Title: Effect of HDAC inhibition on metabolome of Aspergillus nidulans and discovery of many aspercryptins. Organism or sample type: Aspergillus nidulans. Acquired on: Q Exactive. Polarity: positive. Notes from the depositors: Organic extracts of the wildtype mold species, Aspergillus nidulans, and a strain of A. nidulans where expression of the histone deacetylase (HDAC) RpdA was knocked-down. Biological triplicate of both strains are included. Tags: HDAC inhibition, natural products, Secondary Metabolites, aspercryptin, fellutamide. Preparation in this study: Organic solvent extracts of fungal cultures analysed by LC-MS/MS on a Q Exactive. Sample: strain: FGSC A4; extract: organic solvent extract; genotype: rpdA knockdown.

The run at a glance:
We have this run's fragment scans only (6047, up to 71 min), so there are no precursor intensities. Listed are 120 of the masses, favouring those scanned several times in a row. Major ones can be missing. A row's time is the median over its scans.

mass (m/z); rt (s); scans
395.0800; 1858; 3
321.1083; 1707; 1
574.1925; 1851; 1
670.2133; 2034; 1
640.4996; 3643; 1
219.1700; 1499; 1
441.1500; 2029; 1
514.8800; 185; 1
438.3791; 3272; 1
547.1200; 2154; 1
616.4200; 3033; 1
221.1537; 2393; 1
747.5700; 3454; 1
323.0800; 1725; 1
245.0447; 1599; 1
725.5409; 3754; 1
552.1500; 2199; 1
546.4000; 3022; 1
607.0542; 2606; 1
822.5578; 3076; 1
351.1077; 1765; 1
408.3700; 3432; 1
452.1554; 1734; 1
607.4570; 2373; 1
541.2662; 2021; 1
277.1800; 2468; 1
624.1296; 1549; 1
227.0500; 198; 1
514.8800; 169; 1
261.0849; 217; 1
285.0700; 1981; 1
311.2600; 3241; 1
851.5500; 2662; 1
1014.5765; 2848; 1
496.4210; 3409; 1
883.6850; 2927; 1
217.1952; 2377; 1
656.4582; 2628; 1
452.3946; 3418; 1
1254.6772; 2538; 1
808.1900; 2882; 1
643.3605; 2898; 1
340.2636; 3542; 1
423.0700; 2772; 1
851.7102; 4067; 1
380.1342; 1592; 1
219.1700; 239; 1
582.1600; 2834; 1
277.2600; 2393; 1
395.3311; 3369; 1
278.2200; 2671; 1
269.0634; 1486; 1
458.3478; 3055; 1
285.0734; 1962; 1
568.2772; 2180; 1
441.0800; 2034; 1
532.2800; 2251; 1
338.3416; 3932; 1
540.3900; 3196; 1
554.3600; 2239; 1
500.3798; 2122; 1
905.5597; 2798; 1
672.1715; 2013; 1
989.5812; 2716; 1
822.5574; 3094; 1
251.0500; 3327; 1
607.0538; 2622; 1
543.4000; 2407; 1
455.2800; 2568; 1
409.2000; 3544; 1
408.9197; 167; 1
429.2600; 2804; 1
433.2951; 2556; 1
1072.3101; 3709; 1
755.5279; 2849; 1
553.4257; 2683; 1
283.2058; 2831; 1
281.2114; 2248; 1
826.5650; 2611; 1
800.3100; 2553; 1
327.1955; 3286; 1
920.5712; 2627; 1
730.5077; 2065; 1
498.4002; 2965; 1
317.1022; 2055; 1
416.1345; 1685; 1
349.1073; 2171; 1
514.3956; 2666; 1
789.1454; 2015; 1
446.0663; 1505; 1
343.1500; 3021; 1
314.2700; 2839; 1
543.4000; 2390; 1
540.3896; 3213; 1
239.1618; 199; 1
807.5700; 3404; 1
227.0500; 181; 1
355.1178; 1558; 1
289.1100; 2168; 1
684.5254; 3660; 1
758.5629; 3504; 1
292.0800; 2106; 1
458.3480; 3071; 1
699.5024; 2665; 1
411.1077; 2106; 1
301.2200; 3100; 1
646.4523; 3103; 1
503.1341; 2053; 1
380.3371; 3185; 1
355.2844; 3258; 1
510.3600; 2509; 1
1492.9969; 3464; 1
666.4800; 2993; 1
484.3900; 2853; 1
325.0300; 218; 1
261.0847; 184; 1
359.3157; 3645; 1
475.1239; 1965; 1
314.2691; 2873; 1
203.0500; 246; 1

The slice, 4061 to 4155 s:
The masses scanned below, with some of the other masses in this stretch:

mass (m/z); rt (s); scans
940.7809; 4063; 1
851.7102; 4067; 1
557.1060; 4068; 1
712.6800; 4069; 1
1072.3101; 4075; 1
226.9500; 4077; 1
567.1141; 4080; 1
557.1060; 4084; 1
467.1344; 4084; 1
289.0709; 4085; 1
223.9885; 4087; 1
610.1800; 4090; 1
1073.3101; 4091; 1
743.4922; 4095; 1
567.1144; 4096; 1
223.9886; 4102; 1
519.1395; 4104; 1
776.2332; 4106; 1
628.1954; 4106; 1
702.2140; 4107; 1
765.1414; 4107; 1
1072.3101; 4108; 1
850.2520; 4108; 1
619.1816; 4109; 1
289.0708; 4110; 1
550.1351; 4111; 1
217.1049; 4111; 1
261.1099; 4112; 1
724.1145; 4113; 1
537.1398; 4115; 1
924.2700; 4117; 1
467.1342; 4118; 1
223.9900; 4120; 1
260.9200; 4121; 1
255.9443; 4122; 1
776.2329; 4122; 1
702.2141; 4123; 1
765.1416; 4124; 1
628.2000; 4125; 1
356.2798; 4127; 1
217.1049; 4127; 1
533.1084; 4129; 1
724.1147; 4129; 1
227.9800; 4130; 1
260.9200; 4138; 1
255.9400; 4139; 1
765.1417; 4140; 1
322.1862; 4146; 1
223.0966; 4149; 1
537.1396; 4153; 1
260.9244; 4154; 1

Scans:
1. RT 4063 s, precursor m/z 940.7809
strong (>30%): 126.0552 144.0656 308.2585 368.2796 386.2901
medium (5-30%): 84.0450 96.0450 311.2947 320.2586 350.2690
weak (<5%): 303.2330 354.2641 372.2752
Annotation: Low-mass fragments fit 144.0656 C6H10NO3+, 126.0552 C6H8NO2+, 96.0450 C5H6NO+, 84.0450 C4H6NO+. Possible markers: 84.0450 (glutamate or glutamine fragment).

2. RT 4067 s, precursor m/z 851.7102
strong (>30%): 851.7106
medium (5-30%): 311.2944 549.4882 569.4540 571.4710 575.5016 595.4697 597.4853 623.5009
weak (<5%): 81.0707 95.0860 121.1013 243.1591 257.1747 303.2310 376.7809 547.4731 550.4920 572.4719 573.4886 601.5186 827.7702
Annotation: C53H96NaO6+; most likely C53H96O6 as [M+Na]+. No structure assigned.
Peak formulas, by exact mass:
851.7106 C53H96NaO6+ (precursor)
623.5009 C39H68NaO4+
601.5186 C37H70NaO4+
597.4853 C37H66NaO4+
595.4697 C37H64NaO4+
575.5016 C35H68NaO4+
571.4710 C35H64NaO4+
569.4540 C35H62NaO4+
311.2944 C20H39O2+
303.2310 C18H32NaO2+
257.1747 C14H25O4+
243.1591 C13H23O4+
121.1013 C9H13+
95.0860 C7H11+
81.0707 C6H9+

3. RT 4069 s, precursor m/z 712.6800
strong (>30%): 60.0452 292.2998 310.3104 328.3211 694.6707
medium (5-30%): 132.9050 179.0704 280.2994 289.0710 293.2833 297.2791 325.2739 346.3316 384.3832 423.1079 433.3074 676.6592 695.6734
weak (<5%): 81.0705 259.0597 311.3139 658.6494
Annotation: C44H90NO5+; most likely C44H89NO5 as [M+H]+. No structure assigned. Class: Sphingolipids.
Peak formulas, by exact mass:
694.6707 C44H88NO4+ (H2O lost)
346.3316 C20H44NO3+
328.3211 C20H42NO2+
325.2739 C20H37O3+
310.3104 C20H40NO+
297.2791 C19H37O2+
60.0452 C2H6NO+

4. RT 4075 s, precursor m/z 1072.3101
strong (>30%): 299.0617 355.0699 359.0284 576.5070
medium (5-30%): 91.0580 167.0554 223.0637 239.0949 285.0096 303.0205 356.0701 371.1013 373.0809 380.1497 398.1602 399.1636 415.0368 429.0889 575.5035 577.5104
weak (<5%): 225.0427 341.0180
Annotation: Reads as siloxane background ion.

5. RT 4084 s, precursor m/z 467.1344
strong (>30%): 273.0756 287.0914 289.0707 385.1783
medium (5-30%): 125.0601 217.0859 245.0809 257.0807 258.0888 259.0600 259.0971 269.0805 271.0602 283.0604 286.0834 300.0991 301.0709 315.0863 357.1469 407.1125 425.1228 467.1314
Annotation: Composition C25H23O9+; not identified further.

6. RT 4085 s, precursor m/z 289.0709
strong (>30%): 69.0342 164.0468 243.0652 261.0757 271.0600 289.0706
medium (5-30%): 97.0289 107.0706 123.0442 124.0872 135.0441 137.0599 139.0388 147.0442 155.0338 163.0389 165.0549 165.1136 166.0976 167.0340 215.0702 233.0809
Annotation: C15H13O6+; most likely C15H12O6 as [M+H]+. No structure assigned.
Peak formulas, by exact mass:
289.0706 C15H13O6+ (precursor)
261.0757 C14H13O5+ (CO lost)
243.0652 C14H11O4+ (CH2O2 lost)
233.0809 C13H13O4+ (C2O2 lost)
215.0702 C13H11O3+ (C2H2O3 lost)
167.0340 C8H7O4+
165.0549 C9H9O3+
164.0468 C9H8O3+•
163.0389 C9H7O3+
155.0338 C7H7O4+
147.0442 C9H7O2+
139.0388 C7H7O3+
137.0599 C8H9O2+
135.0441 C8H7O2+
123.0442 C7H7O2+
97.0289 C5H5O2+
69.0342 C4H5O+

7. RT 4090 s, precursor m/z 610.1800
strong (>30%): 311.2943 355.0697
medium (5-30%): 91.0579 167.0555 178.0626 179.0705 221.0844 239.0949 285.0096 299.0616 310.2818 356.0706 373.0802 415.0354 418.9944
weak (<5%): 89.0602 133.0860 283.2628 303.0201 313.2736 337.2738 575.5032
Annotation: Reads as siloxane background ion.

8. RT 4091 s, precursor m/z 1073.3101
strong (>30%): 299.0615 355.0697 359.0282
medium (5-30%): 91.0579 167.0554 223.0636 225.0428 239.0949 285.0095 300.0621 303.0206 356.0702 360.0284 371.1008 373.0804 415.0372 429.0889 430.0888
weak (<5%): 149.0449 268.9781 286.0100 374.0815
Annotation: Reads as siloxane background ion.

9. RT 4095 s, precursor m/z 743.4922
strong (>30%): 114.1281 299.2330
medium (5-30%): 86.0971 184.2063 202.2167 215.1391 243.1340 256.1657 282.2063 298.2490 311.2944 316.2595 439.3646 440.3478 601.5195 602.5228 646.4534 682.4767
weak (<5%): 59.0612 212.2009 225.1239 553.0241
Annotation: Best ion formula, uncertain: C36H67N6O10+.
Peak formulas, by exact mass:
682.4767 C35H64N5O8+ (CH3NO2 lost)
440.3478 C22H44N6O3+•
439.3646 C24H47N4O3+
299.2330 C16H31N2O3+
298.2490 C16H32N3O2+
256.1657 C12H22N3O3+
243.1340 C11H19N2O4+
225.1239 C11H17N2O3+
215.1391 C10H19N2O3+
212.2009 C13H26NO+
202.2167 C12H28NO+
184.2063 C12H26N+
114.1281 C7H16N+
86.0971 C5H12N+
59.0612 C2H7N2+

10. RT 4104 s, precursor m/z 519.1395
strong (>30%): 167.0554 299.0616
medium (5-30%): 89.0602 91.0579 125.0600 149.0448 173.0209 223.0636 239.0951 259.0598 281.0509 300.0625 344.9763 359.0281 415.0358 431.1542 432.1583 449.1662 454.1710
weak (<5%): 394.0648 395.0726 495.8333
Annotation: Low-mass fragments fit 149.0448 C5H9O5+, 125.0600 C7H9O2+, 89.0602 C4H9O2+.

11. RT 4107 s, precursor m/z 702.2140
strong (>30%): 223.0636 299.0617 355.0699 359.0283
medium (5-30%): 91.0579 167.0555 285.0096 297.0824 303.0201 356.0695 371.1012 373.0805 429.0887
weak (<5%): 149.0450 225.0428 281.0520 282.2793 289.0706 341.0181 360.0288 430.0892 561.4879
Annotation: Reads as siloxane background ion.

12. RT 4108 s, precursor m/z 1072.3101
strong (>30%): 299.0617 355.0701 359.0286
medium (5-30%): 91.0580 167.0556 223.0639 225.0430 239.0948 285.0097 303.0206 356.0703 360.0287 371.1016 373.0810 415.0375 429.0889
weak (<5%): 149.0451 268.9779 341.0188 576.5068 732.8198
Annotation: Reads as siloxane background ion.

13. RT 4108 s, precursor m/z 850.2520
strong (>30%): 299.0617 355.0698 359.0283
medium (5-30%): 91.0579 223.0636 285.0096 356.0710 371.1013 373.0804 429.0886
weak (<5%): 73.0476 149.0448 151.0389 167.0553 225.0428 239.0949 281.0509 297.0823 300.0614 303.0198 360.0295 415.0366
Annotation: Reads as siloxane background ion.

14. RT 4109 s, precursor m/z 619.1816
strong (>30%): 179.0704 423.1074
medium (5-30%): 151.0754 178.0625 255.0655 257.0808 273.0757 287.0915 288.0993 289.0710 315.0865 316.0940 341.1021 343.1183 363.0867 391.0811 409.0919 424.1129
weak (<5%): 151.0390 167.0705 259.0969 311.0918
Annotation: Ranked ion formulas (unconfirmed): C33H31O12+, score 0.84. Top candidate: [M+H]+ of C33H30O12. Under C33H31O12+: peaks explained: 423.1074 C23H19O8+, 409.0919 C22H17O8+, 391.0811 C22H15O7+, 363.0867 C21H15O6+, 343.1183 C19H19O6+, 341.1021 C19H17O6+, 315.0865 C17H15O6+, 311.0918 C18H15O5+, 289.0710 C15H13O6+, 287.0915 C16H15O5+, 273.0757 C15H13O5+, 259.0969 C15H15O4+, 257.0808 C15H13O4+, 255.0655 C15H11O4+, 179.0704 C10H11O3+, 167.0705 C9H11O3+, 151.0754 C9H11O2+, 151.0390 C8H7O3+.

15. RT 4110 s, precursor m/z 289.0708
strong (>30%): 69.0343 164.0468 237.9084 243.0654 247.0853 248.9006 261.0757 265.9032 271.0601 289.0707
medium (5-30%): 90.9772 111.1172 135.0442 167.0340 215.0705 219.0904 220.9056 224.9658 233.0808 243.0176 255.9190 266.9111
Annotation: Best ion formula, uncertain: C15H13O6+. The call may need more than this one scan.
Peak formulas, by exact mass:
289.0707 C15H13O6+ (precursor)
271.0601 C15H11O5+ (H2O lost)
261.0757 C14H13O5+ (CO lost)
243.0654 C14H11O4+ (CH2O2 lost)
233.0808 C13H13O4+ (C2O2 lost)
215.0705 C13H11O3+ (C2H2O3 lost)
167.0340 C8H7O4+
164.0468 C9H8O3+•
135.0442 C8H7O2+
69.0343 C4H5O+

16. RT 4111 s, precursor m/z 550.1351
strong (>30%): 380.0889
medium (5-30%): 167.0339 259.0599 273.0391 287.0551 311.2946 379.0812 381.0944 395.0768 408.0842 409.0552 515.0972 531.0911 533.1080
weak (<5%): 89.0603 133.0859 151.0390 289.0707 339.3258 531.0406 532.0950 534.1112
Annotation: Best ion formula, uncertain: C28H24NO11+.

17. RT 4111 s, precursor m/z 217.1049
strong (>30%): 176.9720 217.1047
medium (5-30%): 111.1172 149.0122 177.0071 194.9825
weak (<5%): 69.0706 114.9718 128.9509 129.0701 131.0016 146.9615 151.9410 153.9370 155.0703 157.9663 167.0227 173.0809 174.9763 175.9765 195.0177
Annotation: Unknown.

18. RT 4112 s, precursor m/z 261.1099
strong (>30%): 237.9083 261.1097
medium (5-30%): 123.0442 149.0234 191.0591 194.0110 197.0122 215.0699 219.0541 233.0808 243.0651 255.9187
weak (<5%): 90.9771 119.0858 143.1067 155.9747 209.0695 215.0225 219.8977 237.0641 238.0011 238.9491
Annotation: Low-mass fragments fit 143.1067 C8H15O2+, 123.0442 C7H7O2+, 119.0858 C9H11+.

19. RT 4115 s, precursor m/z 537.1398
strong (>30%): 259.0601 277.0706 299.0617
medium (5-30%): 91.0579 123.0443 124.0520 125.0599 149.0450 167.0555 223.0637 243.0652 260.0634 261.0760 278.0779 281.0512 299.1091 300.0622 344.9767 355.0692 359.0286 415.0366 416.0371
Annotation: C28H25O11+; most likely C28H24O11 as [M+H]+. No structure assigned.
Peak formulas, by exact mass:
299.0617 C9H15O11+
281.0512 C9H13O10+
277.0706 C14H13O6+
261.0760 C14H13O5+
259.0601 C14H11O5+
243.0652 C14H11O4+
167.0555 C5H11O6+
149.0450 C5H9O5+
125.0599 C7H9O2+
124.0520 C7H8O2+•
123.0443 C7H7O2+

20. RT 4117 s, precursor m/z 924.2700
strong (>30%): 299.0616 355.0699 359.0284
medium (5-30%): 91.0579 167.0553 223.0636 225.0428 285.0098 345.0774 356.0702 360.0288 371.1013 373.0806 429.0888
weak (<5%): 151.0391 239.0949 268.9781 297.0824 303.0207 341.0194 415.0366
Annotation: Reads as siloxane background ion.

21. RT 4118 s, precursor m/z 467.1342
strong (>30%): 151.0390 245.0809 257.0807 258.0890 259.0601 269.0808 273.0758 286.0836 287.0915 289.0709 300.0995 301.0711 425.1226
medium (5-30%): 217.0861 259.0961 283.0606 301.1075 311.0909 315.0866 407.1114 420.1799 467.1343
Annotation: Composition C25H23O9+; not identified further.
Peak formulas, by exact mass:
467.1343 C25H23O9+ (precursor)
315.0866 C17H15O6+
301.1075 C17H17O5+
301.0711 C16H13O6+
300.0995 C17H16O5+•
289.0709 C15H13O6+
287.0915 C16H15O5+
286.0836 C16H14O5+•
283.0606 C16H11O5+
273.0758 C15H13O5+
269.0808 C16H13O4+
259.0601 C14H11O5+
258.0890 C15H14O4+•
245.0809 C14H13O4+
217.0861 C13H13O3+
151.0390 C8H7O3+

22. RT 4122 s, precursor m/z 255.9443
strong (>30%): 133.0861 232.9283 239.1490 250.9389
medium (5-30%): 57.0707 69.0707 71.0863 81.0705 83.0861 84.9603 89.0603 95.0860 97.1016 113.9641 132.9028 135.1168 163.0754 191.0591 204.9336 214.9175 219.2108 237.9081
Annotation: No confident match or formula.

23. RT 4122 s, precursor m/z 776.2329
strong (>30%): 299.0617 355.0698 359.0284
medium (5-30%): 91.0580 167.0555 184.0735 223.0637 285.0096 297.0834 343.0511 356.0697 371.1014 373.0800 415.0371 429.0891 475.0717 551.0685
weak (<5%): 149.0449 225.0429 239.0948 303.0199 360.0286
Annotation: Reads as siloxane background ion.

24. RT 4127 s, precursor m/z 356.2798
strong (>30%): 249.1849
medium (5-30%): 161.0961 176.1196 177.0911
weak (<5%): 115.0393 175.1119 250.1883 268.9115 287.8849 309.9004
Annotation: C20H38NO4+; most likely C20H34O4 as [M+NH4]+. No structure assigned. Much of the strong signal is not assigned to this ion.

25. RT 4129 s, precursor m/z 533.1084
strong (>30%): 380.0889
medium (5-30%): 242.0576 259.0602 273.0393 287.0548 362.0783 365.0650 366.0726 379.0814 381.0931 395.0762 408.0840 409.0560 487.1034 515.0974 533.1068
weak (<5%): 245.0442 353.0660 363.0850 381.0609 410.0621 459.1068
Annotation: Best ion formula, uncertain: C28H21O11+. The call may need more than this one scan.
Peak formulas, by exact mass:
533.1068 C28H21O11+ (precursor)
515.0974 C28H19O10+ (H2O lost)
487.1034 C27H19O9+ (CH2O2 lost)
409.0560 C21H13O9+
408.0840 C22H16O8+•
395.0762 C21H15O8+
381.0609 C20H13O8+
380.0889 C21H16O7+•
379.0814 C21H15O7+
353.0660 C19H13O7+
273.0393 C14H9O6+
259.0602 C14H11O5+

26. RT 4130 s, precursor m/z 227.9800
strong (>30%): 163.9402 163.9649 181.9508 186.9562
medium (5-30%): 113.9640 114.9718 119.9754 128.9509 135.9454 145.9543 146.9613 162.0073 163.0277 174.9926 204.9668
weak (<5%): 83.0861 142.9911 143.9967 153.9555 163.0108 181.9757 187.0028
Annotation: Reads as inorganic or metal-containing ion.

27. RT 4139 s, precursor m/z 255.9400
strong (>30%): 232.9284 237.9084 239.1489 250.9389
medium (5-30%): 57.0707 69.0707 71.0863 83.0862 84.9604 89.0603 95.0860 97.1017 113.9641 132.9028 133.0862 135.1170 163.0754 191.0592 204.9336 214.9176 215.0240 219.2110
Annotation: No confident match or formula.

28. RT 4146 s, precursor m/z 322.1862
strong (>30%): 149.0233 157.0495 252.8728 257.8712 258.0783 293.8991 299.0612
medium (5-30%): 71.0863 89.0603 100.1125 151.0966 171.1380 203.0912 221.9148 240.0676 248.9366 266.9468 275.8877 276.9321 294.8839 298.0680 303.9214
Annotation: C14H28NO7+; most likely C14H24O7 as [M+NH4]+. No structure assigned. Much of the strong signal is not assigned to this ion.

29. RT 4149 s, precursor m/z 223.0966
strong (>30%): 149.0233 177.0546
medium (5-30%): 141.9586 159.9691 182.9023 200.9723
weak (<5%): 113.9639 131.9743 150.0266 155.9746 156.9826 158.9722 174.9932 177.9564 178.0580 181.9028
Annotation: Diethyl phthalate, CCOC(=O)c1ccccc1C(=O)OCC; C12H14O4, [M+H]+. No standard was run. Class: Benzene and substituted derivatives.
Peak formulas, by exact mass:
177.0546 C10H9O3+ (C2H6O lost)
149.0233 C8H5O3+ (C4H10O lost)
Possible structures for C12H14O4 [M+H]+ (probability):
Diethyl phthalate, CCOC(=O)c1ccccc1C(=O)OCC 0.93
other 0.07

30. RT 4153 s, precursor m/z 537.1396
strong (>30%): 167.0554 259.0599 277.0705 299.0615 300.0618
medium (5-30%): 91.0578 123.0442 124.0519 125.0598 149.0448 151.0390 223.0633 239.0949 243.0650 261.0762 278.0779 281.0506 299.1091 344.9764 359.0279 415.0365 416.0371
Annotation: C28H25O11+; most likely C28H24O11 as [M+H]+. No structure assigned.

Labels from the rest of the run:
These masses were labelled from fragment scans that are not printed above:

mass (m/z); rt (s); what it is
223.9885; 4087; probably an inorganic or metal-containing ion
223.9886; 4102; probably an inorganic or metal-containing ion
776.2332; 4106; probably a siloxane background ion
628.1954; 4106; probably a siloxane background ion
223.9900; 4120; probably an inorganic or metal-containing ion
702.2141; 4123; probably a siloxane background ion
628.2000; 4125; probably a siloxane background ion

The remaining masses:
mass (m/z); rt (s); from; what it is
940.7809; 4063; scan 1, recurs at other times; no label (perhaps background, or a peak's tail)
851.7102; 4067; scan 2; probably C53H96O6 [M+Na]+
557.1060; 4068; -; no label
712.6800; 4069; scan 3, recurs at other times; probably C44H89NO5 [M+H]+ (perhaps background, or a peak's tail)
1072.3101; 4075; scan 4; probably a siloxane background ion
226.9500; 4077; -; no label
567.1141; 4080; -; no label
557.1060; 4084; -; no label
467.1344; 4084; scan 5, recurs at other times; probably C25H23O9+ (perhaps background, or a peak's tail)
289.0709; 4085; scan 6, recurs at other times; probably C15H12O6 [M+H]+ (perhaps background, or a peak's tail)
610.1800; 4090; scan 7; probably a siloxane background ion
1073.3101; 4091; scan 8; probably a siloxane background ion
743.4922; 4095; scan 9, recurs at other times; tentatively C36H67N6O10+ (perhaps background, or a peak's tail)
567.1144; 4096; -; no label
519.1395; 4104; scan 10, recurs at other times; no label (perhaps background, or a peak's tail)
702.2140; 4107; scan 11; probably a siloxane background ion
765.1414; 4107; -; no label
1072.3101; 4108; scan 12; probably a siloxane background ion
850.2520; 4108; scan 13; probably a siloxane background ion
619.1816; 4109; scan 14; no label
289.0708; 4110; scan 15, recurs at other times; tentatively C15H13O6+ (perhaps background, or a peak's tail)
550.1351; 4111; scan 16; tentatively C28H24NO11+
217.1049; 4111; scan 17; no label
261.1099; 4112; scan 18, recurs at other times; no label (perhaps background, or a peak's tail)
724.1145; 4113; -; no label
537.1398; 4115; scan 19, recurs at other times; probably C28H24O11 [M+H]+ (perhaps background, or a peak's tail)
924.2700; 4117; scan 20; probably a siloxane background ion
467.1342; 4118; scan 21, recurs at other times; C25H23O9+ (perhaps background, or a peak's tail)
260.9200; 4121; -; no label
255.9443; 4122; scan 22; no label
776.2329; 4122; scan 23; probably a siloxane background ion
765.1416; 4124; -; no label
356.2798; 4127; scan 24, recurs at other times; probably C20H34O4 [M+NH4]+ (the spectrum may be mixed) (perhaps background, or a peak's tail)
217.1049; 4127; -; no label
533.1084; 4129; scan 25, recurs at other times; tentatively C28H21O11+ (perhaps background, or a peak's tail)
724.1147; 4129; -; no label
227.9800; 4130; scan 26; probably an inorganic or metal-containing ion
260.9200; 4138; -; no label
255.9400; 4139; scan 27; no label
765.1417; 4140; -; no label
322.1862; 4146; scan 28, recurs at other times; probably C14H24O7 [M+NH4]+ (the spectrum may be mixed) (perhaps background, or a peak's tail)
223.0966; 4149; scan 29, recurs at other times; Diethyl phthalate, C12H14O4 [M+H]+, usually a lab contaminant (perhaps background, or a peak's tail)
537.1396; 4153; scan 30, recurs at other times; probably C28H24O11 [M+H]+ (perhaps background, or a peak's tail)
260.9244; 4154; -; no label